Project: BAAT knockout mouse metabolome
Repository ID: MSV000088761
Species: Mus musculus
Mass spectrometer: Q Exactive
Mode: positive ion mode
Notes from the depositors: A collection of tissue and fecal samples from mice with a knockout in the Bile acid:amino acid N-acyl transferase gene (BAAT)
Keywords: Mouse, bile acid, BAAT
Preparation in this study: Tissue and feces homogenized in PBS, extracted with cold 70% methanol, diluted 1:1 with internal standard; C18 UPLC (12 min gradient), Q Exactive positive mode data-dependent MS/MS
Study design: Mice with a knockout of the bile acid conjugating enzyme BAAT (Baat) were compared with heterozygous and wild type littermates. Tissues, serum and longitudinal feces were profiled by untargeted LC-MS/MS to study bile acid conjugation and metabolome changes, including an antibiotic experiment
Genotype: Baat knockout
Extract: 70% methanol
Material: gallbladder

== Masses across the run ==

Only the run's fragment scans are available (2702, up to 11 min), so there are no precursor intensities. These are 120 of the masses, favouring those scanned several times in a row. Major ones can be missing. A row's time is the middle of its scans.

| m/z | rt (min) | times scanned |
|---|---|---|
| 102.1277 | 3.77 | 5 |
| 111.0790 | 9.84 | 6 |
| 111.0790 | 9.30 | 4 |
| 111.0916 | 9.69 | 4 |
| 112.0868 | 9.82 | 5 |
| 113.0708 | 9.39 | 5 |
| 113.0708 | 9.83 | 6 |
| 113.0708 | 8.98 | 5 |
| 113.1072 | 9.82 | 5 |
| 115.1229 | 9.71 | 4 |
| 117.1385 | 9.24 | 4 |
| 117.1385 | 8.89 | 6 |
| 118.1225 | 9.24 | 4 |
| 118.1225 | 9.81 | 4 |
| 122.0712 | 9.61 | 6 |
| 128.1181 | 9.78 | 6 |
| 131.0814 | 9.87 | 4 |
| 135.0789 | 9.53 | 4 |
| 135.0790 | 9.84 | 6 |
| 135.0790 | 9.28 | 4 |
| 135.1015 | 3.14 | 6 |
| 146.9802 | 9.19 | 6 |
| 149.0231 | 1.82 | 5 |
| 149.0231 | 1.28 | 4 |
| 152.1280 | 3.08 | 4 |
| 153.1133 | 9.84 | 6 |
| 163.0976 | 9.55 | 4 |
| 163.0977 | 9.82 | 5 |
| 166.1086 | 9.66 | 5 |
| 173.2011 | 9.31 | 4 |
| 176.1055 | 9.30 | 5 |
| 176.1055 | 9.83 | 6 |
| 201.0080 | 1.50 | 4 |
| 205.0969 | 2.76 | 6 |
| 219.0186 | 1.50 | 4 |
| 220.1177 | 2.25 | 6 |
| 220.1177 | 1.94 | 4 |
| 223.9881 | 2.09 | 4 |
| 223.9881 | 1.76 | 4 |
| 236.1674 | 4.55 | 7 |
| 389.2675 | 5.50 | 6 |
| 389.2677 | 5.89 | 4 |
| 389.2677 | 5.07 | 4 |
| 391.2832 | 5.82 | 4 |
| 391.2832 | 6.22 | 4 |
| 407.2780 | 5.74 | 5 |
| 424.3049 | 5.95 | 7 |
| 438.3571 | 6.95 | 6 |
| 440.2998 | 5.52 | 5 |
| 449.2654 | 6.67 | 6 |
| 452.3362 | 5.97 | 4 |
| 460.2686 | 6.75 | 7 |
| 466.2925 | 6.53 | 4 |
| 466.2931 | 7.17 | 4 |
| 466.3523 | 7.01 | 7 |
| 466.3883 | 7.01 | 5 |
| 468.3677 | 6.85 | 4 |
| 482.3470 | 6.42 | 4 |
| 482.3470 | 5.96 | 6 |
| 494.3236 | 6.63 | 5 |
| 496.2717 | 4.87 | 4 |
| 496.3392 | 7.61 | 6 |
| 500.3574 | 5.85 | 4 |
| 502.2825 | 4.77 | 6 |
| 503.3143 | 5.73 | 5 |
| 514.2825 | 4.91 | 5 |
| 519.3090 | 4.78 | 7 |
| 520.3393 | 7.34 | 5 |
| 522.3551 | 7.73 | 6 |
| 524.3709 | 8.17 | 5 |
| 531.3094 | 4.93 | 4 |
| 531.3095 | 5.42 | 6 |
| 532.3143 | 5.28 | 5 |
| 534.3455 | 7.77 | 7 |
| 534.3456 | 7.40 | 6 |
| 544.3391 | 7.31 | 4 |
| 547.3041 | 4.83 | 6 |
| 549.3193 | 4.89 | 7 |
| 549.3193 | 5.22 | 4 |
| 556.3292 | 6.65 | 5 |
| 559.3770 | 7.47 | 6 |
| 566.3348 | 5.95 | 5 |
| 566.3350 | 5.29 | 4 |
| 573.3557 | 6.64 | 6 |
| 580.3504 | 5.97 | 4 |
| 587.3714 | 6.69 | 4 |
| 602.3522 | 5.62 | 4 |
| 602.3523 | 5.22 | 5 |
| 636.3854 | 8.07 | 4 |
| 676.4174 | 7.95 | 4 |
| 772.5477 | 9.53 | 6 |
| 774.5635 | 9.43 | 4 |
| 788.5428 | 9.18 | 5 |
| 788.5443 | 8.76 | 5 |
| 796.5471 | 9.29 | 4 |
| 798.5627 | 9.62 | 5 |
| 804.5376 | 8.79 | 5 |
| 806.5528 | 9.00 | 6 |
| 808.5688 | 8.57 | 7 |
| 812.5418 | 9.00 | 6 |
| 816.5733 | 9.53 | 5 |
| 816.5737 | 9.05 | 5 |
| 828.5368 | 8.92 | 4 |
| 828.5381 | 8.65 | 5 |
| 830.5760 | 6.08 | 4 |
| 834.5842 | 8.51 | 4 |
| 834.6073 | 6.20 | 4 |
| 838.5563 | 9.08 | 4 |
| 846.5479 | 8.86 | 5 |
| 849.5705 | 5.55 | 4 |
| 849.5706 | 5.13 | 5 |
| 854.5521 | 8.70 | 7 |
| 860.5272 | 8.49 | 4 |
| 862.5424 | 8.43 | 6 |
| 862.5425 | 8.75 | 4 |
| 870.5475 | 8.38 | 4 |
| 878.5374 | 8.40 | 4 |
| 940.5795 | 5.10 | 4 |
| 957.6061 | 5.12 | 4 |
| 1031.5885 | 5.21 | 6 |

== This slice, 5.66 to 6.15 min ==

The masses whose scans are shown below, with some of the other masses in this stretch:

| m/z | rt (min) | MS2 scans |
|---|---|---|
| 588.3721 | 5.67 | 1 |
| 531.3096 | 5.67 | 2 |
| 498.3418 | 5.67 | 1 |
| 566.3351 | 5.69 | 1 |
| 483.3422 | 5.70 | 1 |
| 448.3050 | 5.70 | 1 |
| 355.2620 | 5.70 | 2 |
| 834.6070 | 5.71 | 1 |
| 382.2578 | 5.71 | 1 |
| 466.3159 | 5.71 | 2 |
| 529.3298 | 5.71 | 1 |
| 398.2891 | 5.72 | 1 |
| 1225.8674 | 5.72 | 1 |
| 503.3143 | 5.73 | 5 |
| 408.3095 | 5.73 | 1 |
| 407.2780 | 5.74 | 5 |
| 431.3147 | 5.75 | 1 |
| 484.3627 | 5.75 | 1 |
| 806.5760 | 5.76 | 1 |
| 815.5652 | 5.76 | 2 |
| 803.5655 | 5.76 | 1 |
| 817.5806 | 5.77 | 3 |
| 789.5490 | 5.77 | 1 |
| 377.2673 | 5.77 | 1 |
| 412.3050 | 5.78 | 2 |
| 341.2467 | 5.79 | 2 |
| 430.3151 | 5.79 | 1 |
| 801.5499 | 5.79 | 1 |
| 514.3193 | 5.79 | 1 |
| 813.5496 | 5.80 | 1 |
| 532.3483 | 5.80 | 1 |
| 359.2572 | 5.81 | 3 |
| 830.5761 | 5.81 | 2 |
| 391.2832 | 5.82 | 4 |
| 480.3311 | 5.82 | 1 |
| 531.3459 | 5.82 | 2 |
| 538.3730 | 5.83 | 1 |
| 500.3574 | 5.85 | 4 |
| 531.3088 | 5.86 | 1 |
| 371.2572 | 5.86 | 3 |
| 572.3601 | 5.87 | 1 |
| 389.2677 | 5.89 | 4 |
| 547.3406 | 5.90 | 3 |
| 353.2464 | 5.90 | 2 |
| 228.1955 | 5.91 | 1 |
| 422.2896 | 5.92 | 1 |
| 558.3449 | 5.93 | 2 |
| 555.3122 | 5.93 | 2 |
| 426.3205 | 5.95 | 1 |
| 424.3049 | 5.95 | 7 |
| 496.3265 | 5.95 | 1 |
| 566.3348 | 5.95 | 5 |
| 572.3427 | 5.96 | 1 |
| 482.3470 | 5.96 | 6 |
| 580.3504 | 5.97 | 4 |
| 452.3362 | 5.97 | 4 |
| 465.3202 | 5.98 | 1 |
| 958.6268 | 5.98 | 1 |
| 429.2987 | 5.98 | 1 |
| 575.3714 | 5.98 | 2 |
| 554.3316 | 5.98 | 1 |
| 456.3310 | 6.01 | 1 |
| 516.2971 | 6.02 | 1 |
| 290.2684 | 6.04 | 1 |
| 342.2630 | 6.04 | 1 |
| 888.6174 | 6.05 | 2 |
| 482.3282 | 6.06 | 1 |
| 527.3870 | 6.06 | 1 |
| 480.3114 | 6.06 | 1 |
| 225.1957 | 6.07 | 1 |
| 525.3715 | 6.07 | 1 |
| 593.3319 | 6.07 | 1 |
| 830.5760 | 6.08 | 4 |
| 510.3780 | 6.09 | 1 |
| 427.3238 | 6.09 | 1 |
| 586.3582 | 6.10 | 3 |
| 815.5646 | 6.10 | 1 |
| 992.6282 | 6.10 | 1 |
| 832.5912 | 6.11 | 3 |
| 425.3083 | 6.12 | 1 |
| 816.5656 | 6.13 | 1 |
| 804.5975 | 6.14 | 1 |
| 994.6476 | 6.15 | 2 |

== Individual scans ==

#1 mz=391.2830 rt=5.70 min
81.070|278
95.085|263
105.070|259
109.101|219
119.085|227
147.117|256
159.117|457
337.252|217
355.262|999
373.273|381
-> Ion formula C24H39O4+; adduct and structure open. (p = 1.00). Likely class: Steroids and steroid derivatives.
Assigned peaks: m/z 81.070 C6H9+ | m/z 95.085 C7H11+ | m/z 105.070 C8H9+ | m/z 109.101 C8H13+ | m/z 119.085 C9H11+ | m/z 147.117 C11H15+ | m/z 159.117 C12H15+ | m/z 337.252 C24H33O+ loss of 3 H2O | m/z 355.262 C24H35O2+ loss of 2 H2O | m/z 373.273 C24H37O3+ loss of H2O

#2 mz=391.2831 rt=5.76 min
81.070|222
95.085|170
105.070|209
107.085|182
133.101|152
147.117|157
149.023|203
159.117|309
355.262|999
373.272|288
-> Ion formula C24H39O4+; adduct and structure open. (p = 1.00). Likely class: Steroids and steroid derivatives.
Assigned peaks: m/z 81.070 C6H9+ | m/z 95.085 C7H11+ | m/z 105.070 C8H9+ | m/z 107.085 C8H11+ | m/z 133.101 C10H13+ | m/z 147.117 C11H15+ | m/z 149.023 C8H5O3+ | m/z 159.117 C12H15+ | m/z 355.262 C24H35O2+ loss of 2 H2O | m/z 373.272 C24H37O3+ loss of H2O

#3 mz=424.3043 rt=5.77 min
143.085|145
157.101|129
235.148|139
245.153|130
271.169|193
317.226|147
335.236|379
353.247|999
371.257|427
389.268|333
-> Ion formula C24H42NO5+; adduct and structure open. (p = 1.00).
Assigned peaks: m/z 143.085 C11H11+ | m/z 157.101 C12H13+ | m/z 335.236 C24H31O+ | m/z 353.247 C24H33O2+ | m/z 371.257 C24H35O3+ loss of 2 H2O + NH3 | m/z 389.268 C24H37O4+ loss of H2O + NH3

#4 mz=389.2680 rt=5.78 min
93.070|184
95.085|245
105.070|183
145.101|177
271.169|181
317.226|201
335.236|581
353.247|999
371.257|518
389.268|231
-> Ion formula C24H37O4+; adduct and structure open. (p = 1.00). Likely class: Steroids and steroid derivatives.
Assigned peaks: m/z 93.070 C7H9+ | m/z 95.085 C7H11+ | m/z 105.070 C8H9+ | m/z 145.101 C11H13+ | m/z 271.169 C18H23O2+ | m/z 317.226 C24H29+ | m/z 335.236 C24H31O+ loss of 3 H2O | m/z 353.247 C24H33O2+ loss of 2 H2O | m/z 371.257 C24H35O3+ loss of H2O | m/z 389.268 precursor

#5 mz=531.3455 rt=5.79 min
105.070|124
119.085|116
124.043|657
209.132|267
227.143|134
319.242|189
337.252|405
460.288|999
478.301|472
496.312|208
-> C27H51N2O6S+; most likely C27H47NO6S as [M+NH4]+. No structure assigned. (p = 0.98).
Chance of each structure for C27H47NO6S [M+NH4]+: CC(CCC(=O)NCCS(C)(=O)=O)C1CCC2C3C(O)CC4CC(O)CCC4(C)C3CC(O)C12C: 45% | not listed: 55%
Assigned peaks: m/z 105.070 C8H9+ | m/z 119.085 C9H11+ | m/z 124.043 C3H10NO2S+ | m/z 227.143 C16H19O+ | m/z 460.288 C27H42NO3S+

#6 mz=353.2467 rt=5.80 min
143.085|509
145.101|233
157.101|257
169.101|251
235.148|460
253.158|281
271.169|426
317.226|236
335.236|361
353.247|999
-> Ion formula C24H33O2+; adduct and structure open. (p = 0.99). Likely class: Steroids and steroid derivatives. Possibly formed in the source.
Assigned peaks: m/z 143.085 C11H11+ | m/z 145.101 C11H13+ | m/z 157.101 C12H13+ | m/z 169.101 C13H13+ | m/z 235.148 C18H19+ | m/z 253.158 C18H21O+ | m/z 271.169 C18H23O2+ loss of C6H10 | m/z 317.226 C24H29+ loss of 2 H2O | m/z 335.236 C24H31O+ loss of H2O | m/z 353.247 precursor

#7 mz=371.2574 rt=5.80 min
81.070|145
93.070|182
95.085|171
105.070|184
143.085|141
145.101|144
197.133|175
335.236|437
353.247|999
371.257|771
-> Ion formula C24H35O3+; adduct and structure open. (p = 1.00). Likely class: Steroids and steroid derivatives. Possibly formed in the source.
Assigned peaks: m/z 81.070 C6H9+ | m/z 93.070 C7H9+ | m/z 95.085 C7H11+ | m/z 105.070 C8H9+ | m/z 143.085 C11H11+ | m/z 145.101 C11H13+ | m/z 197.133 C15H17+ | m/z 335.236 C24H31O+ loss of 2 H2O | m/z 353.247 C24H33O2+ loss of H2O | m/z 371.257 precursor

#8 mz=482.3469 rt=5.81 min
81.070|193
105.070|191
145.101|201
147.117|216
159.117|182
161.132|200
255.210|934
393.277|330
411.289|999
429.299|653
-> Ion formula C27H48NO6+; adduct and structure open. (p = 1.00). Likely class: Steroids and steroid derivatives.
Assigned peaks: m/z 81.070 C6H9+ | m/z 105.070 C8H9+ | m/z 145.101 C11H13+ | m/z 147.117 C11H15+ | m/z 159.117 C12H15+ | m/z 161.132 C12H17+ | m/z 255.210 C19H27+ | m/z 393.277 C27H37O2+ | m/z 411.289 C27H39O3+ | m/z 429.299 C27H41O4+ loss of 2 H2O + NH3

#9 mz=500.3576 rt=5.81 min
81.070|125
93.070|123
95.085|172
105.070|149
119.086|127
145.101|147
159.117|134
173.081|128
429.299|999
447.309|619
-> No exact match. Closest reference: trihydroxycholestanoic acid, CC(CCCC(C)C1CCC2C3C(O)CC4CC(O)CCC4(C)C3CC(O)C12C)C(=O)O ([M+NH4]+ 468.3684), shifted by +31.9898 (+O2). 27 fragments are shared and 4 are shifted. Formula C27H46O7, [M+NH4]+. Most simply two more oxygens, position undetermined. The formula is firmer than the structure.
Assigned peaks: m/z 81.070 C6H9+ | m/z 93.070 C7H9+ | m/z 95.085 C7H11+ | m/z 105.070 C8H9+ | m/z 119.086 C9H11+ | m/z 145.101 C11H13+ | m/z 159.117 C12H15+ | m/z 429.299 C27H41O4+ | m/z 447.309 C27H43O5+ loss of 2 H2O + NH3

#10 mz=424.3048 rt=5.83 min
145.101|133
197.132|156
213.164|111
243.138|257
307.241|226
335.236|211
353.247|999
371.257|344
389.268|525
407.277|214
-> Ion formula C24H42NO5+; adduct and structure open. (p = 1.00).
Assigned peaks: m/z 145.101 C11H13+ | m/z 197.132 C15H17+ | m/z 213.164 C16H21+ | m/z 307.241 C23H31+ | m/z 335.236 C24H31O+ | m/z 353.247 C24H33O2+ | m/z 371.257 C24H35O3+ loss of 2 H2O + NH3 | m/z 389.268 C24H37O4+ loss of H2O + NH3 | m/z 407.277 C24H39O5+ loss of NH3

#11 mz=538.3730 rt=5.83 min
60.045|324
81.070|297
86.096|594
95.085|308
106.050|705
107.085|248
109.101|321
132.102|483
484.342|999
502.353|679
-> C30H52NO7+; most likely C30H51NO7 as [M+H]+. No structure assigned. (p = 0.96).
Chance of each structure for C30H51NO7 [M+H]+: CC(CCCC(C)C1CCC2C3C(O)CC4CC(O)CCC4(C)C3CC(O)C12C)C(=O)NC(CO)C(=O)O (in silico): 15% | not listed: 85%
Assigned peaks: m/z 60.045 C2H6NO+ | m/z 81.070 C6H9+ | m/z 86.096 C5H12N+ | m/z 95.085 C7H11+ | m/z 106.050 C3H8NO3+ | m/z 107.085 C8H11+ | m/z 109.101 C8H13+ | m/z 132.102 C6H14NO2+ | m/z 484.342 C30H46NO4+ loss of 3 H2O | m/z 502.353 C30H48NO5+ loss of 2 H2O

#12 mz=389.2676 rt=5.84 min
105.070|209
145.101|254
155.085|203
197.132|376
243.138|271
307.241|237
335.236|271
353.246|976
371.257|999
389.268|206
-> Ion formula C24H37O4+; adduct and structure open. Possibly formed in the source. (p = 1.00).
Assigned peaks: m/z 105.070 C8H9+ | m/z 145.101 C11H13+ | m/z 155.085 C12H11+ | m/z 197.132 C15H17+ | m/z 243.138 C16H19O2+ | m/z 307.241 C23H31+ | m/z 335.236 C24H31O+ loss of 3 H2O | m/z 353.246 C24H33O2+ loss of 2 H2O | m/z 371.257 C24H35O3+ loss of H2O | m/z 389.268 precursor

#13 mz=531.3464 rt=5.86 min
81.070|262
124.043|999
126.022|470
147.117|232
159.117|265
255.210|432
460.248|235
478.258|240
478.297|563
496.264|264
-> Best ion formula, uncertain: C27H51N2O6S+. (p = 0.66).
Chance of each structure for C27H47NO6S [M+NH4]+: CC(CCC(=O)NCCS(=O)(=O)O)C1CCC2C3C(CCC12C)C1(C)CCC(O)CC1CC3(C)O: 27% | CC(CCC(=O)NCCS(=O)(=O)O)C1CCC2C3CCC4CC(O)CC(C)C4(C)C3CC(O)C12C: 10% | CC(CCC(=O)NCCS(=O)(=O)O)C1CCC2C3C(O)C(C)C4CC(O)CCC4(C)C3CCC12C: 9% | CC(CCC(=O)NCCS(=O)(=O)O)C1CCC2C3C(O)CC4(C)CC(O)CCC4(C)C3CCC12C: 3% | not listed: 51%
Assigned peaks: m/z 81.070 C6H9+ | m/z 124.043 C3H10NO2S+ | m/z 126.022 C2H8NO3S+ | m/z 147.117 C11H15+ | m/z 159.117 C12H15+ | m/z 255.210 C19H27+ | m/z 478.297 C27H44NO4S+ loss of 2 H2O + NH3

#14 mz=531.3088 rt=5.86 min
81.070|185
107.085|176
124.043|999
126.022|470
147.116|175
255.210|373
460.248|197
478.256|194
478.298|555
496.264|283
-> C26H47N2O7S+; most likely C26H43NO7S as [M+NH4]+. No structure assigned. (p = 0.95).
Assigned peaks: m/z 81.070 C6H9+ | m/z 107.085 C8H11+ | m/z 124.043 C3H10NO2S+ | m/z 126.022 C2H8NO3S+ | m/z 147.116 C11H15+ | m/z 255.210 C19H27+ | m/z 460.248 C23H40O7S+•

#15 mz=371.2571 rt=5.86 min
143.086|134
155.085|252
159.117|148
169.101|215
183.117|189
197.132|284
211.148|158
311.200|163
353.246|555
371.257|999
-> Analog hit: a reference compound | CC(CCC(=O)O)C1CCC2(O)C3C(O)CC4CC(O)CCC4(C)C3CCC12C | [M+H-2H2O]+ | delta -2.0157 | -H2. (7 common, 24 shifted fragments) That gives C24H35O3+. The scaffold is a hypothesis.
Assigned peaks: m/z 143.086 C11H11+ | m/z 155.085 C12H11+ | m/z 159.117 C12H15+ | m/z 169.101 C13H13+ | m/z 183.117 C14H15+ | m/z 197.132 C15H17+ | m/z 211.148 C16H19+ | m/z 311.200 C21H27O2+ loss of C3H8O | m/z 353.246 C24H33O2+ loss of H2O | m/z 371.257 precursor

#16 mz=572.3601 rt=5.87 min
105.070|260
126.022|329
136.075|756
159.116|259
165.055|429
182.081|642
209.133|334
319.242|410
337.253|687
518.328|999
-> [M+H]+ of C33H49NO7; best candidate, uncertain: Tyr-CA, CC(CCC(=O)NC(Cc1ccc(O)cc1)C(=O)O)C1CCC2C3C(O)CC4CC(O)CCC4(C)C3CC(O)C12C. (p = 0.55). Likely class: Steroids and steroid derivatives.
Chance of each structure for C33H49NO7 [M+H]+: Tyr-CA, CC(CCC(=O)NC(Cc1ccc(O)cc1)C(=O)O)C1CCC2C3C(O)CC4CC(O)CCC4(C)C3CC(O)C12C: 55% | not listed: 45%
Assigned peaks: m/z 105.070 C8H9+ | m/z 136.075 C8H10NO+ | m/z 159.116 C12H15+ | m/z 165.055 C9H9O3+ | m/z 182.081 C9H12NO3+ | m/z 209.133 C16H17+ | m/z 319.242 C24H31+ | m/z 337.253 C24H33O+

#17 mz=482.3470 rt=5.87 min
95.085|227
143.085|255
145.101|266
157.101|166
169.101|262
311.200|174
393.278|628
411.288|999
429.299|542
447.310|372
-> Level 3: related to the [M+NH4]+ ion of 3-Dehydrocholic acid, CC(CCC(=O)O)C1CCC2C3C(O)CC4CC(=O)CCC4(C)C3CC(O)C12C, with +C3H6O (+58.0419 Da). 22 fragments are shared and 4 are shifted. That gives C27H44O6 ([M+NH4]+). The scaffold is a hypothesis.
Assigned peaks: m/z 95.085 C7H11+ | m/z 143.085 C11H11+ | m/z 145.101 C11H13+ | m/z 157.101 C12H13+ | m/z 169.101 C13H13+ | m/z 393.278 C27H37O2+ | m/z 411.288 C27H39O3+ | m/z 429.299 C27H41O4+ loss of 2 H2O + NH3

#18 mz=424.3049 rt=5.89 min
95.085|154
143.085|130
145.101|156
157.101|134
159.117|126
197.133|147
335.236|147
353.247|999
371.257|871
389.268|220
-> [M+NH4]+ of C24H38O5. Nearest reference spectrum 3-Dehydrocholic acid, C12(C)C(O)CC3C(C(O)CC4CC(=O)CCC43C)C1CCC2C(C)CCC(=O)O; the fit is partial, so an isomer is as likely.
Assigned peaks: m/z 95.085 C7H11+ | m/z 143.085 C11H11+ | m/z 145.101 C11H13+ | m/z 157.101 C12H13+ | m/z 159.117 C12H15+ | m/z 197.133 C15H17+ | m/z 335.236 C24H31O+ | m/z 353.247 C24H33O2+ | m/z 371.257 C24H35O3+ loss of 2 H2O + NH3

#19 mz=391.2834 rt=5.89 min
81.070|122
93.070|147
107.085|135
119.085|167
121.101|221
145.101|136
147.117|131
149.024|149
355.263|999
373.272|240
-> [M+H-H2O]+, C24H40O5, CC(CCC(=O)O)C1CCC2C3C(O)CC4CC(O)CCC4(C)C3CC(O)C12C, cholic acid [level 2].
Assigned peaks: m/z 81.070 C6H9+ | m/z 93.070 C7H9+ | m/z 107.085 C8H11+ | m/z 119.085 C9H11+ | m/z 121.101 C9H13+ | m/z 145.101 C11H13+ | m/z 147.117 C11H15+ | m/z 355.263 C24H35O2+ loss of 2 H2O | m/z 373.272 C24H37O3+ loss of H2O

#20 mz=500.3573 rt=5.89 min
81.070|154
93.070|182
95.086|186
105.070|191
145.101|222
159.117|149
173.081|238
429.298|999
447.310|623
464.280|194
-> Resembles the [M+NH4]+ spectrum of trihydroxycholestanoic acid (CC(CCCC(C)C1CCC2C3C(O)CC4CC(O)CCC4(C)C3CC(O)C12C)C(=O)O, m/z 468.3684); the precursor differs by +O2. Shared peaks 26, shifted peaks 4. So [M+NH4]+ of C27H46O7. Likely change: two more oxygens. The formula is firmer than the structure.
Assigned peaks: m/z 81.070 C6H9+ | m/z 93.070 C7H9+ | m/z 95.086 C7H11+ | m/z 105.070 C8H9+ | m/z 145.101 C11H13+ | m/z 159.117 C12H15+ | m/z 429.298 C27H41O4+ | m/z 447.310 C27H43O5+ loss of 2 H2O + NH3

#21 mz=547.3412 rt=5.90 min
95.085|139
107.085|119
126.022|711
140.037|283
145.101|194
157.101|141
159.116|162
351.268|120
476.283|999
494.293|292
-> Level 3: related to the [M+NH4]+ ion of Taurocholic acid, CC(CCC(=O)NCCS(=O)(=O)O)C1CCC2C3C(O)CC4CC(O)CCC4(C)C3CC(O)C12C, with +CH2 (+14.0157 Da). 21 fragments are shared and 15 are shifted. Ion C27H51N2O7S+, neutral C27H47NO7S. Most simply one more CH2 (methylated form or homolog), position undetermined. The scaffold is a hypothesis.
Assigned peaks: m/z 95.085 C7H11+ | m/z 107.085 C8H11+ | m/z 126.022 C2H8NO3S+ | m/z 140.037 C3H10NO3S+ | m/z 145.101 C11H13+ | m/z 157.101 C12H13+ | m/z 159.116 C12H15+ | m/z 476.283 C27H42NO4S+ | m/z 494.293 C27H44NO5S+ loss of 2 H2O + NH3

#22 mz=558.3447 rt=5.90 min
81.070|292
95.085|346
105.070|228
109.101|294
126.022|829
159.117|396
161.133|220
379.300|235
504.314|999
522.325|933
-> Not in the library, but it fragments like Taurodeoxycholic acid (CC(CCC(=O)NCCS(=O)(=O)O)C1CCC2C3CCC4CC(O)CCC4(C)C3CC(O)C12C) offset by +58.0419 = +C3H6O. 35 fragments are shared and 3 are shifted. Ion C29H52NO7S+, neutral C29H51NO7S. The formula is firmer than the structure.
Assigned peaks: m/z 81.070 C6H9+ | m/z 95.085 C7H11+ | m/z 105.070 C8H9+ | m/z 109.101 C8H13+ | m/z 126.022 C2H8NO3S+ | m/z 159.117 C12H15+ | m/z 379.300 C27H39O+ | m/z 522.325 C29H48NO5S+ loss of 2 H2O

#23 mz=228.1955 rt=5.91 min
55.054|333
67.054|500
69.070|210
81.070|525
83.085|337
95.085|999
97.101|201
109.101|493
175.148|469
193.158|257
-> Ion formula C13H26NO2+; adduct and structure open. (p = 0.99).
Assigned peaks: m/z 55.054 C4H7+ | m/z 67.054 C5H7+ | m/z 69.070 C5H9+ | m/z 81.070 C6H9+ | m/z 83.085 C6H11+ | m/z 95.085 C7H11+ | m/z 97.101 C7H13+ | m/z 109.101 C8H13+ | m/z 175.148 C13H19+ loss of 2 H2O + NH3 | m/z 193.158 C13H21O+ loss of H2O + NH3

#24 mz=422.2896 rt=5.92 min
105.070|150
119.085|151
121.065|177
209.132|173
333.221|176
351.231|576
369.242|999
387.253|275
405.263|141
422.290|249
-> Best ion formula, uncertain: C24H40NO5+. (p = 0.71). Likely class: Steroids and steroid derivatives.
Chance of each structure for C24H36O5 [M+NH4]+: 12alpha-hydroxy-3,7-diketocholanic acid, CC(CCC(=O)O)C1CCC2C3C(=O)CC4CC(=O)CCC4(C)C3CC(O)C12C: 24% | CC(CCC(=O)O)C1CCC2C3CC(=O)C4CC(=O)CCC4(C)C3CC(O)C12C: 4% | not listed: 72%
Assigned peaks: m/z 105.070 C8H9+ | m/z 119.085 C9H11+ | m/z 121.065 C8H9O+ | m/z 209.132 C16H17+ | m/z 333.221 C24H29O+ | m/z 351.231 C24H31O2+ | m/z 369.242 C24H33O3+ loss of 2 H2O + NH3 | m/z 387.253 C24H35O4+ loss of H2O + NH3 | m/z 405.263 C24H37O5+ loss of NH3 | m/z 422.290 precursor

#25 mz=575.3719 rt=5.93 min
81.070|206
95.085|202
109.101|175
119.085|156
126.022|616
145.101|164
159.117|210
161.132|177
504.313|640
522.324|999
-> Tentatively CC(CCCC(C)C1CCC2C3C(O)CC4CC(O)CCC4(C)C3CC(O)C12C)C(=O)NCCS(=O)(=O)O or a related isomer (C29H51NO7S, [M+NH4]+). (p = 0.53). Likely class: Steroids and steroid derivatives.
Chance of each structure for C29H51NO7S [M+NH4]+: CC(CCCC(C)C1CCC2C3C(O)CC4CC(O)CCC4(C)C3CC(O)C12C)C(=O)NCCS(=O)(=O)O: 27% | CC(CCCC(C)C1CCC2C3C(O)CC4CC(O)CC(O)C4(C)C3CCC12C)C(=O)NCCS(=O)(=O)O: 3% | not listed: 70%
Assigned peaks: m/z 81.070 C6H9+ | m/z 95.085 C7H11+ | m/z 109.101 C8H13+ | m/z 119.085 C9H11+ | m/z 126.022 C2H8NO3S+ | m/z 145.101 C11H13+ | m/z 159.117 C12H15+ | m/z 161.132 C12H17+ | m/z 504.313 C29H46NO4S+ | m/z 522.324 C29H48NO5S+ loss of 2 H2O + NH3

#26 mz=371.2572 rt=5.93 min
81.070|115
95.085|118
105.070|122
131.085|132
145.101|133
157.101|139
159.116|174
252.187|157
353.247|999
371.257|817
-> Level 3: related to the [M+H-2H2O]+ ion of Muricholic acid, CC(CCC(=O)O)C1CCC2C3C(O)C(O)C4CC(O)CCC4(C)C3CCC12C, with -H2 (-2.0157 Da). 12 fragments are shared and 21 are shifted. That gives C24H35O3+. Treat the relationship as a lead only.
Assigned peaks: m/z 81.070 C6H9+ | m/z 95.085 C7H11+ | m/z 105.070 C8H9+ | m/z 131.085 C10H11+ | m/z 145.101 C11H13+ | m/z 157.101 C12H13+ | m/z 159.116 C12H15+ | m/z 252.187 C19H24+• | m/z 353.247 C24H33O2+ loss of H2O | m/z 371.257 precursor

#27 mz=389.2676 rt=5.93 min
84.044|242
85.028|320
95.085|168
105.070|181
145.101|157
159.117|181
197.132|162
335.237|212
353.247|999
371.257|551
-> Comes out with scan 18, and together they fit one molecule, C24H38O5, as [M+NH4]+ there and [M+H-H2O]+ here. So this ion is probably C24H37O4+.
Assigned peaks: m/z 85.028 C4H5O2+ | m/z 95.085 C7H11+ | m/z 105.070 C8H9+ | m/z 145.101 C11H13+ | m/z 159.117 C12H15+ | m/z 197.132 C15H17+ | m/z 335.237 C24H31O+ loss of 3 H2O | m/z 353.247 C24H33O2+ loss of 2 H2O | m/z 371.257 C24H35O3+ loss of H2O

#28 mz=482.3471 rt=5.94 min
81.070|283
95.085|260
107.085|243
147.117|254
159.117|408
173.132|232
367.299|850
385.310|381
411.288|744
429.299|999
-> Level 3: related to the [M+NH4]+ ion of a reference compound, CCC1C(O)C2C(CC(O)C3(C)C(C(C)CC(C)C(=O)O)CCC23)C2(C)CCC(O)CC12, with +O -H2 (+13.9793 Da). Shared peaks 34, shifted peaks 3. Likely C27H44O6, observed as [M+NH4]+. Reads as CH2 oxidized to a carbonyl. The formula is firmer than the structure.
Assigned peaks: m/z 81.070 C6H9+ | m/z 95.085 C7H11+ | m/z 107.085 C8H11+ | m/z 147.117 C11H15+ | m/z 159.117 C12H15+ | m/z 173.132 C13H17+ | m/z 411.288 C27H39O3+ | m/z 429.299 C27H41O4+ loss of 2 H2O + NH3

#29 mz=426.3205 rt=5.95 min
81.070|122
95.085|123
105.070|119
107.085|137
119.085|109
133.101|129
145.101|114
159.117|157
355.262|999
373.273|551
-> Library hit: cholic acid; C24H40O5; [M+NH4]+; CC(CCC(=O)O)C1CCC2C3C(O)CC4CC(O)CCC4(C)C3CC(O)C12C.
Assigned peaks: m/z 81.070 C6H9+ | m/z 95.085 C7H11+ | m/z 105.070 C8H9+ | m/z 107.085 C8H11+ | m/z 119.085 C9H11+ | m/z 133.101 C10H13+ | m/z 145.101 C11H13+ | m/z 159.117 C12H15+ | m/z 355.262 C24H35O2+ | m/z 373.273 C24H37O3+ loss of 2 H2O + NH3

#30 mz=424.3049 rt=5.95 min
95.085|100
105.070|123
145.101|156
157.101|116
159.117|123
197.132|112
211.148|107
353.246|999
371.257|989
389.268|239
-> [M+NH4]+, C24H38O5, CC(CCC(=O)O)C1CCC2C3C(O)CC4CC(=O)CCC4(C)C3CC(O)C12C, 3-Dehydrocholic acid [level 2].
Assigned peaks: m/z 95.085 C7H11+ | m/z 105.070 C8H9+ | m/z 145.101 C11H13+ | m/z 157.101 C12H13+ | m/z 159.117 C12H15+ | m/z 197.132 C15H17+ | m/z 211.148 C16H19+ | m/z 353.246 C24H33O2+ | m/z 371.257 C24H35O3+ loss of 2 H2O + NH3

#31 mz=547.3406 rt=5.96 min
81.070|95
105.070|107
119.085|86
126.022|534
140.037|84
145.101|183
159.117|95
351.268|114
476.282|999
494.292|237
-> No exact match. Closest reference: Taurocholic acid, CC(CCC(=O)NCCS(=O)(=O)O)C1CCC2C3C(O)CC4CC(O)CCC4(C)C3CC(O)C12C ([M+NH4]+ 533.3255), shifted by +14.0157 (+CH2). (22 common, 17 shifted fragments) That gives C27H47NO7S ([M+NH4]+). Most simply one more CH2 (methylated form or homolog), position undetermined. The scaffold is a hypothesis.
Assigned peaks: m/z 81.070 C6H9+ | m/z 105.070 C8H9+ | m/z 119.085 C9H11+ | m/z 126.022 C2H8NO3S+ | m/z 140.037 C3H10NO3S+ | m/z 145.101 C11H13+ | m/z 159.117 C12H15+ | m/z 476.282 C27H42NO4S+ | m/z 494.292 C27H44NO5S+ loss of 2 H2O + NH3

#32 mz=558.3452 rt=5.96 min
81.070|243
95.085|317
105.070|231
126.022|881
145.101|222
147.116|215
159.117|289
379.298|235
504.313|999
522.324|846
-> Comes out with scan 25, and together they fit one molecule, C29H51NO7S, as [M+NH4]+ there and [M+H]+ here. So this ion is probably C29H52NO7S+.
Assigned peaks: m/z 81.070 C6H9+ | m/z 95.085 C7H11+ | m/z 105.070 C8H9+ | m/z 126.022 C2H8NO3S+ | m/z 145.101 C11H13+ | m/z 147.116 C11H15+ | m/z 159.117 C12H15+ | m/z 379.298 C27H39O+ | m/z 522.324 C29H48NO5S+ loss of 2 H2O

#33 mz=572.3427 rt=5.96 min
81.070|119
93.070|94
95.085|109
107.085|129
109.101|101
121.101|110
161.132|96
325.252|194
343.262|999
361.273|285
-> C29H50NO10+; most likely C29H46O10 as [M+NH4]+. No structure assigned. (p = 0.96).
Chance of each structure for C29H46O10 [M+NH4]+: CC(CC(=O)O)C1CCC2C3C(O)CC4CC(OC5OC(C(=O)O)C(O)C(O)C5O)CCC4(C)C3CCC12C: 11% | CC(CC(=O)OC1OC(C(=O)O)C(O)C(O)C1O)C1CCC2C3C(O)CC4CC(O)CCC4(C)C3CCC12C: 4% | not listed: 85%
Assigned peaks: m/z 81.070 C6H9+ | m/z 93.070 C7H9+ | m/z 95.085 C7H11+ | m/z 107.085 C8H11+ | m/z 109.101 C8H13+ | m/z 121.101 C9H13+ | m/z 161.132 C12H17+ | m/z 343.262 C23H35O2+ | m/z 361.273 C23H37O3+

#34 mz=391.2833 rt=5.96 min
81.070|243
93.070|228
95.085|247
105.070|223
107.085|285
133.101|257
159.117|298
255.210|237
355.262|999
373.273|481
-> Ion formula C24H39O4+; adduct and structure open. (p = 1.00).
Assigned peaks: m/z 81.070 C6H9+ | m/z 93.070 C7H9+ | m/z 95.085 C7H11+ | m/z 105.070 C8H9+ | m/z 107.085 C8H11+ | m/z 133.101 C10H13+ | m/z 159.117 C12H15+ | m/z 255.210 C19H27+ | m/z 355.262 C24H35O2+ loss of 2 H2O | m/z 373.273 C24H37O3+ loss of H2O

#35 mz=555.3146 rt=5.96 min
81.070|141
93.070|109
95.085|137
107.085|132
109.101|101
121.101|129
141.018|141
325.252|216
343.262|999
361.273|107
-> [M+H]+ of C29H46O10; probably CC(CC(=O)O)C1CCC2C3C(O)CC4CC(OC5OC(C(=O)O)C(O)C(O)C5O)CCC4(C)C3CCC12C or a near isomer. (p = 0.79). Likely class: Steroids and steroid derivatives.
Chance of each structure for C29H46O10 [M+H]+: CC(CC(=O)O)C1CCC2C3C(O)CC4CC(OC5OC(C(=O)O)C(O)C(O)C5O)CCC4(C)C3CCC12C: 24% | CC(CC(=O)OC1OC(C(=O)O)C(O)C(O)C1O)C1CCC2C3C(O)CC4CC(O)CCC4(C)C3CCC12C: 4% | CC(CC(=O)O)C1CCC2C3CCC4CC(OC5OC(C(=O)O)C(O)C(O)C5O)CCC4(C)C3CC(O)C12C (in silico): 3% | not listed: 69%
Assigned peaks: m/z 81.070 C6H9+ | m/z 93.070 C7H9+ | m/z 95.085 C7H11+ | m/z 107.085 C8H11+ | m/z 109.101 C8H13+ | m/z 121.101 C9H13+ | m/z 141.018 C6H5O4+ | m/z 325.252 C23H33O+ | m/z 343.262 C23H35O2+ | m/z 361.273 C23H37O3+

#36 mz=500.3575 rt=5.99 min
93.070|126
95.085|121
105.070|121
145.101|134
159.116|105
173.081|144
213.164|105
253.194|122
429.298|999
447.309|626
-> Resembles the [M+NH4]+ spectrum of trihydroxycholestanoic acid (CC(CCCC(C)C1CCC2C3C(O)CC4CC(O)CCC4(C)C3CC(O)C12C)C(=O)O, m/z 468.3684); the precursor differs by +O2. 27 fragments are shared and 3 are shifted. That gives C27H46O7 ([M+NH4]+). Suggests two more oxygens. The link is tentative.
Assigned peaks: m/z 93.070 C7H9+ | m/z 95.085 C7H11+ | m/z 105.070 C8H9+ | m/z 145.101 C11H13+ | m/z 159.116 C12H15+ | m/z 213.164 C16H21+ | m/z 253.194 C19H25+ | m/z 429.298 C27H41O4+ | m/z 447.309 C27H43O5+ loss of 2 H2O + NH3

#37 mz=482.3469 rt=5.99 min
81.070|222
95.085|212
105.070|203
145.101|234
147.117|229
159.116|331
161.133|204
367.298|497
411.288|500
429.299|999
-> Level 3: related to the [M+NH4]+ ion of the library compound, CCC1C(O)C2C(CC(O)C3(C)C(C(C)CC(C)C(=O)O)CCC23)C2(C)CCC(O)CC12, with +O -H2 (+13.9793 Da). 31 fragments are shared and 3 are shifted. That gives C27H44O6 ([M+NH4]+). Likely change: CH2 oxidized to a carbonyl. The link is tentative.
Assigned peaks: m/z 81.070 C6H9+ | m/z 95.085 C7H11+ | m/z 105.070 C8H9+ | m/z 145.101 C11H13+ | m/z 147.117 C11H15+ | m/z 159.116 C12H15+ | m/z 161.133 C12H17+ | m/z 411.288 C27H39O3+ | m/z 429.299 C27H41O4+ loss of 2 H2O + NH3

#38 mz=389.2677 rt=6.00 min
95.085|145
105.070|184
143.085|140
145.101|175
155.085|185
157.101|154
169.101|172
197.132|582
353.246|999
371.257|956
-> Comes out with scan 30, and together they fit one molecule, C24H38O5, as [M+NH4]+ there and [M+H-H2O]+ here. That would make the ion C24H37O4+.
Assigned peaks: m/z 95.085 C7H11+ | m/z 105.070 C8H9+ | m/z 143.085 C11H11+ | m/z 145.101 C11H13+ | m/z 155.085 C12H11+ | m/z 157.101 C12H13+ | m/z 169.101 C13H13+ | m/z 197.132 C15H17+ | m/z 353.246 C24H33O2+ loss of 2 H2O | m/z 371.257 C24H35O3+ loss of H2O

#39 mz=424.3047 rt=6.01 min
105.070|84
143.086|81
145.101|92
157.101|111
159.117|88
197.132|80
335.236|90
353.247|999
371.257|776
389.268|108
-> Neutral formula C24H38O5 ([M+NH4]+); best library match 3-Dehydrocholic acid, SMILES C1C(=O)CCC2(C)C1CC(O)C1C2CC(O)C2(C)C(C(C)CCC(=O)O)CCC12.
Assigned peaks: m/z 105.070 C8H9+ | m/z 143.086 C11H11+ | m/z 145.101 C11H13+ | m/z 157.101 C12H13+ | m/z 159.117 C12H15+ | m/z 197.132 C15H17+ | m/z 335.236 C24H31O+ | m/z 353.247 C24H33O2+ | m/z 371.257 C24H35O3+ loss of 2 H2O + NH3

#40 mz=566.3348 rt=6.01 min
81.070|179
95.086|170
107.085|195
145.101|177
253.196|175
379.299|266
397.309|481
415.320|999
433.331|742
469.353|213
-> C27H52NO9S+; most likely C27H48O9S as [M+NH4]+. No structure assigned.

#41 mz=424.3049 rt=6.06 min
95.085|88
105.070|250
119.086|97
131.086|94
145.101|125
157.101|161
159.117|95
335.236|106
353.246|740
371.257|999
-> Putatively 3-Dehydrocholic acid (C24H38O5, [M+NH4]+): CC(CCC(=O)O)C1CCC2C3C(O)CC4CC(=O)CCC4(C)C3CC(O)C12C.
Assigned peaks: m/z 95.085 C7H11+ | m/z 105.070 C8H9+ | m/z 119.086 C9H11+ | m/z 131.086 C10H11+ | m/z 145.101 C11H13+ | m/z 157.101 C12H13+ | m/z 159.117 C12H15+ | m/z 335.236 C24H31O+ | m/z 353.246 C24H33O2+ | m/z 371.257 C24H35O3+ loss of 2 H2O + NH3

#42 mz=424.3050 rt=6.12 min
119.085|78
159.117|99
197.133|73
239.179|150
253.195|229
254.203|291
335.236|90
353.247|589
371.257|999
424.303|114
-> Ion formula C24H42NO5+; adduct and structure open. (p = 0.99).
Assigned peaks: m/z 119.085 C9H11+ | m/z 159.117 C12H15+ | m/z 197.133 C15H17+ | m/z 335.236 C24H31O+ | m/z 353.247 C24H33O2+ | m/z 371.257 C24H35O3+ loss of 2 H2O + NH3 | m/z 424.303 precursor

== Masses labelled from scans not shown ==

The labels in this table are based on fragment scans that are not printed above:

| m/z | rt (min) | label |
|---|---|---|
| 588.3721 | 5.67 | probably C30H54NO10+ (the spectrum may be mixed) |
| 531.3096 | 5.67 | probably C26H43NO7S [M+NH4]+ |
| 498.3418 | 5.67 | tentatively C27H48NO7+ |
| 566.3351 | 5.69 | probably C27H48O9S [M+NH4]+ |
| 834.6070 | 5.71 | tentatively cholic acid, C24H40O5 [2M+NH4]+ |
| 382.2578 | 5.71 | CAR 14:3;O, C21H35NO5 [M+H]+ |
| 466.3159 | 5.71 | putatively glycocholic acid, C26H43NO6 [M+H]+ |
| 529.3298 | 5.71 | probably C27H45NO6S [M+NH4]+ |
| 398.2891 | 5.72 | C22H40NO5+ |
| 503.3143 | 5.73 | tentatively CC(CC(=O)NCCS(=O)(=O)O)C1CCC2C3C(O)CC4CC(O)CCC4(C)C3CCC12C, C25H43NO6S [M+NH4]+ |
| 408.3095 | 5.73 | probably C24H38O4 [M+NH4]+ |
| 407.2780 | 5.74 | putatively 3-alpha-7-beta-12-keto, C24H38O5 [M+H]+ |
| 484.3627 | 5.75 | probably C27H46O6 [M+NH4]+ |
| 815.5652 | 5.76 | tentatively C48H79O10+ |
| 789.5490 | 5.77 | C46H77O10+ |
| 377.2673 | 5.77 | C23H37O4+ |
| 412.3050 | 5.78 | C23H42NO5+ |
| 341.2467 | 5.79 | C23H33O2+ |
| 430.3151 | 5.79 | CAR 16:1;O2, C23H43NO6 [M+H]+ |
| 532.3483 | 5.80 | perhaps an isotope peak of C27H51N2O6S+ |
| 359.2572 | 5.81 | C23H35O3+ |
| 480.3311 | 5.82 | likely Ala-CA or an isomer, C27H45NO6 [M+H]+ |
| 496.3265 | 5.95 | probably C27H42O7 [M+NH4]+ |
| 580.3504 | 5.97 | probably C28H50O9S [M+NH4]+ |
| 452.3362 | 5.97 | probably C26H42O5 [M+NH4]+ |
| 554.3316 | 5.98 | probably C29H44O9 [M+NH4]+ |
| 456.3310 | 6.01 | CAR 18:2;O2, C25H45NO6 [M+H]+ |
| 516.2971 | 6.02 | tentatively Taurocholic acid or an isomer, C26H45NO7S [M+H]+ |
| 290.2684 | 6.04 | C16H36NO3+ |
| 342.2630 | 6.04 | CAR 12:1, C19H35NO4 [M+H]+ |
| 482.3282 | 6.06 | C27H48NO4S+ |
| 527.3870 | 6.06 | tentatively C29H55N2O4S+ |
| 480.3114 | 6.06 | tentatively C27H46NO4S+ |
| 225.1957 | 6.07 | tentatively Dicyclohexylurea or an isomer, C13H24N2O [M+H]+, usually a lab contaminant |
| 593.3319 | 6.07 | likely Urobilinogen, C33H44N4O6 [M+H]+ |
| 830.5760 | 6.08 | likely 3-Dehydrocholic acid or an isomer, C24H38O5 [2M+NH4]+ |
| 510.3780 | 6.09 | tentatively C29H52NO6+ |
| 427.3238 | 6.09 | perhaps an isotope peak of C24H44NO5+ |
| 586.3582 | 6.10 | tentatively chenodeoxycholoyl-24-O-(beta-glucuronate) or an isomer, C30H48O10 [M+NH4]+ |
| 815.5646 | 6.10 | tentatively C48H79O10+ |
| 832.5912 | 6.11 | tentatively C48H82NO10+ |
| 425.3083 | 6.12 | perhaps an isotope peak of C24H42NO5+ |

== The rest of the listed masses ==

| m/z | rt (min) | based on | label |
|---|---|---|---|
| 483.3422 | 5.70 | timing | probably [M+NH4]+ of the molecule that gives 466.3159 (putatively glycocholic acid) |
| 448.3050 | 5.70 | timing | probably [M+H-H2O]+ of the molecule that gives 466.3159 (putatively glycocholic acid) |
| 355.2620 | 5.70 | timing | probably [M+H-2H2O]+ of the molecule that gives 408.3095 (C24H38O4) |
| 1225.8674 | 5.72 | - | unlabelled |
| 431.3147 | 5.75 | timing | probably [M+H-2H2O]+ of the molecule that gives 484.3627 (C27H46O6) |
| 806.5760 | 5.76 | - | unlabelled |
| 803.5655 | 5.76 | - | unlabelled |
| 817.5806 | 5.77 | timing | probably [2M+H]+ of the molecule that gives 391.2832 (putatively cholic acid) |
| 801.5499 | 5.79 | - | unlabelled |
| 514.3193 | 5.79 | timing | probably [M+H]+ of the molecule that gives 531.3459 (C27H47NO6S) |
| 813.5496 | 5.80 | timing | probably [2M+H]+ of the molecule that gives 407.2780 (putatively 3-alpha-7-beta-12-keto) |
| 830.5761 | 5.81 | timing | probably [2M+NH4]+ of the molecule that gives 407.2780 (putatively 3-alpha-7-beta-12-keto) |
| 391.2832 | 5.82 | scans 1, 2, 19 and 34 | putatively cholic acid, C24H40O5 [M+H-H2O]+ |
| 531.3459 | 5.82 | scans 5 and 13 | probably C27H47NO6S [M+NH4]+ |
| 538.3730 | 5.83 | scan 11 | probably C30H51NO7 [M+H]+ |
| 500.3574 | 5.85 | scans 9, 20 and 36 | probably C27H46O7 [M+NH4]+ |
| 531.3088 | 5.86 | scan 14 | probably C26H43NO7S [M+NH4]+ |
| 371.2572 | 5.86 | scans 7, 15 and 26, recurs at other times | C24H35O3+ (perhaps background, or a peak's tail) |
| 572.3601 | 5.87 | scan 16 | tentatively Tyr-CA, C33H49NO7 [M+H]+ |
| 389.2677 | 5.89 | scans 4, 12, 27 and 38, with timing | probably [M+H-H2O]+ of the molecule that gives 424.3049 (putatively 3-Dehydrocholic acid) |
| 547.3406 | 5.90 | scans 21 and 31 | probably C27H47NO7S [M+NH4]+ |
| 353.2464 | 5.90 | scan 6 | C24H33O2+ |
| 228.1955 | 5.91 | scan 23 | C13H26NO2+ |
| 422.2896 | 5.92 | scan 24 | tentatively C24H40NO5+ |
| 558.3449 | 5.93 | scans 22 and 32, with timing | probably [M+H]+ of the molecule that gives 575.3714 (C29H51NO7S) |
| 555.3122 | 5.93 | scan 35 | likely CC(CC(=O)O)C1CCC2C3C(O)CC4CC(OC5OC(C(=O)O)C(O)C(O)C5O)CCC4(C)C3CCC12C or an isomer, C29H46O10 [M+H]+ |
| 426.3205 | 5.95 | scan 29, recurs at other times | putatively cholic acid, C24H40O5 [M+NH4]+ (perhaps background, or a peak's tail) |
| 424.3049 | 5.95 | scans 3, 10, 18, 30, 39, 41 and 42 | putatively 3-Dehydrocholic acid, C24H38O5 [M+NH4]+ |
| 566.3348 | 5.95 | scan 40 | probably C27H48O9S [M+NH4]+ |
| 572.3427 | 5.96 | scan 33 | probably C29H46O10 [M+NH4]+ |
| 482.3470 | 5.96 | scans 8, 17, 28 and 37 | probably C27H44O6 [M+NH4]+ |
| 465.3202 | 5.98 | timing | probably [M+H]+ of the molecule that gives 482.3470 (C27H44O6) |
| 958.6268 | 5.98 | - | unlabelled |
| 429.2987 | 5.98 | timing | probably [M+H-2H2O]+ of the molecule that gives 482.3470 (C27H44O6) |
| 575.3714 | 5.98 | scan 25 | tentatively CC(CCCC(C)C1CCC2C3C(O)CC4CC(O)CCC4(C)C3CC(O)C12C)C(=O)NCCS(=O)(=O)O or an isomer, C29H51NO7S [M+NH4]+ |
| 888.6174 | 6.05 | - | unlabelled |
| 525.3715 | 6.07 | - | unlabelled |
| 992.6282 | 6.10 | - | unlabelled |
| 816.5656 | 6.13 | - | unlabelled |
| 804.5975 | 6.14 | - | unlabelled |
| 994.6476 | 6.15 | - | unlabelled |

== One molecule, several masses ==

- At 5.71 min, 3 masses probably come from one molecule, putatively glycocholic acid (C26H43NO6): 466.3159 [M+H]+, 483.3422 [M+NH4]+ and 448.3050 [M+H-H2O]+.
- At 5.73 min, 2 masses probably come from one molecule, C24H38O4: 408.3095 [M+NH4]+ and 355.2620 [M+H-2H2O]+.
- At 5.74 min, 3 masses probably come from one molecule, putatively 3-alpha-7-beta-12-keto (C24H38O5): 407.2780 [M+H]+, 813.5496 [2M+H]+ and 830.5761 [2M+NH4]+.
- At 5.75 min, 2 masses probably come from one molecule, C27H46O6: 484.3627 [M+NH4]+ and 431.3147 [M+H-2H2O]+.
- At 5.82 min, 2 masses probably come from one molecule, putatively cholic acid (C24H40O5): 391.2832 [M+H-H2O]+ and 817.5806 [2M+H]+.
- At 5.82 min, 2 masses probably come from one molecule, C27H47NO6S: 531.3459 [M+NH4]+ and 514.3193 [M+H]+.
- At 5.95 min, 2 masses probably come from one molecule, putatively 3-Dehydrocholic acid (C24H38O5): 424.3049 [M+NH4]+ and 389.2677 [M+H-H2O]+.
- At 5.96 min, 3 masses probably come from one molecule, C27H44O6: 482.3470 [M+NH4]+, 465.3202 [M+H]+ and 429.2987 [M+H-2H2O]+.
- At 5.98 min, 2 masses probably come from one molecule, tentatively CC(CCCC(C)C1CCC2C3C(O)CC4CC(O)CCC4(C)C3CC(O)C12C)C(=O)NCCS(=O)(=O)O or an isomer (C29H51NO7S): 575.3714 [M+NH4]+ and 558.3449 [M+H]+.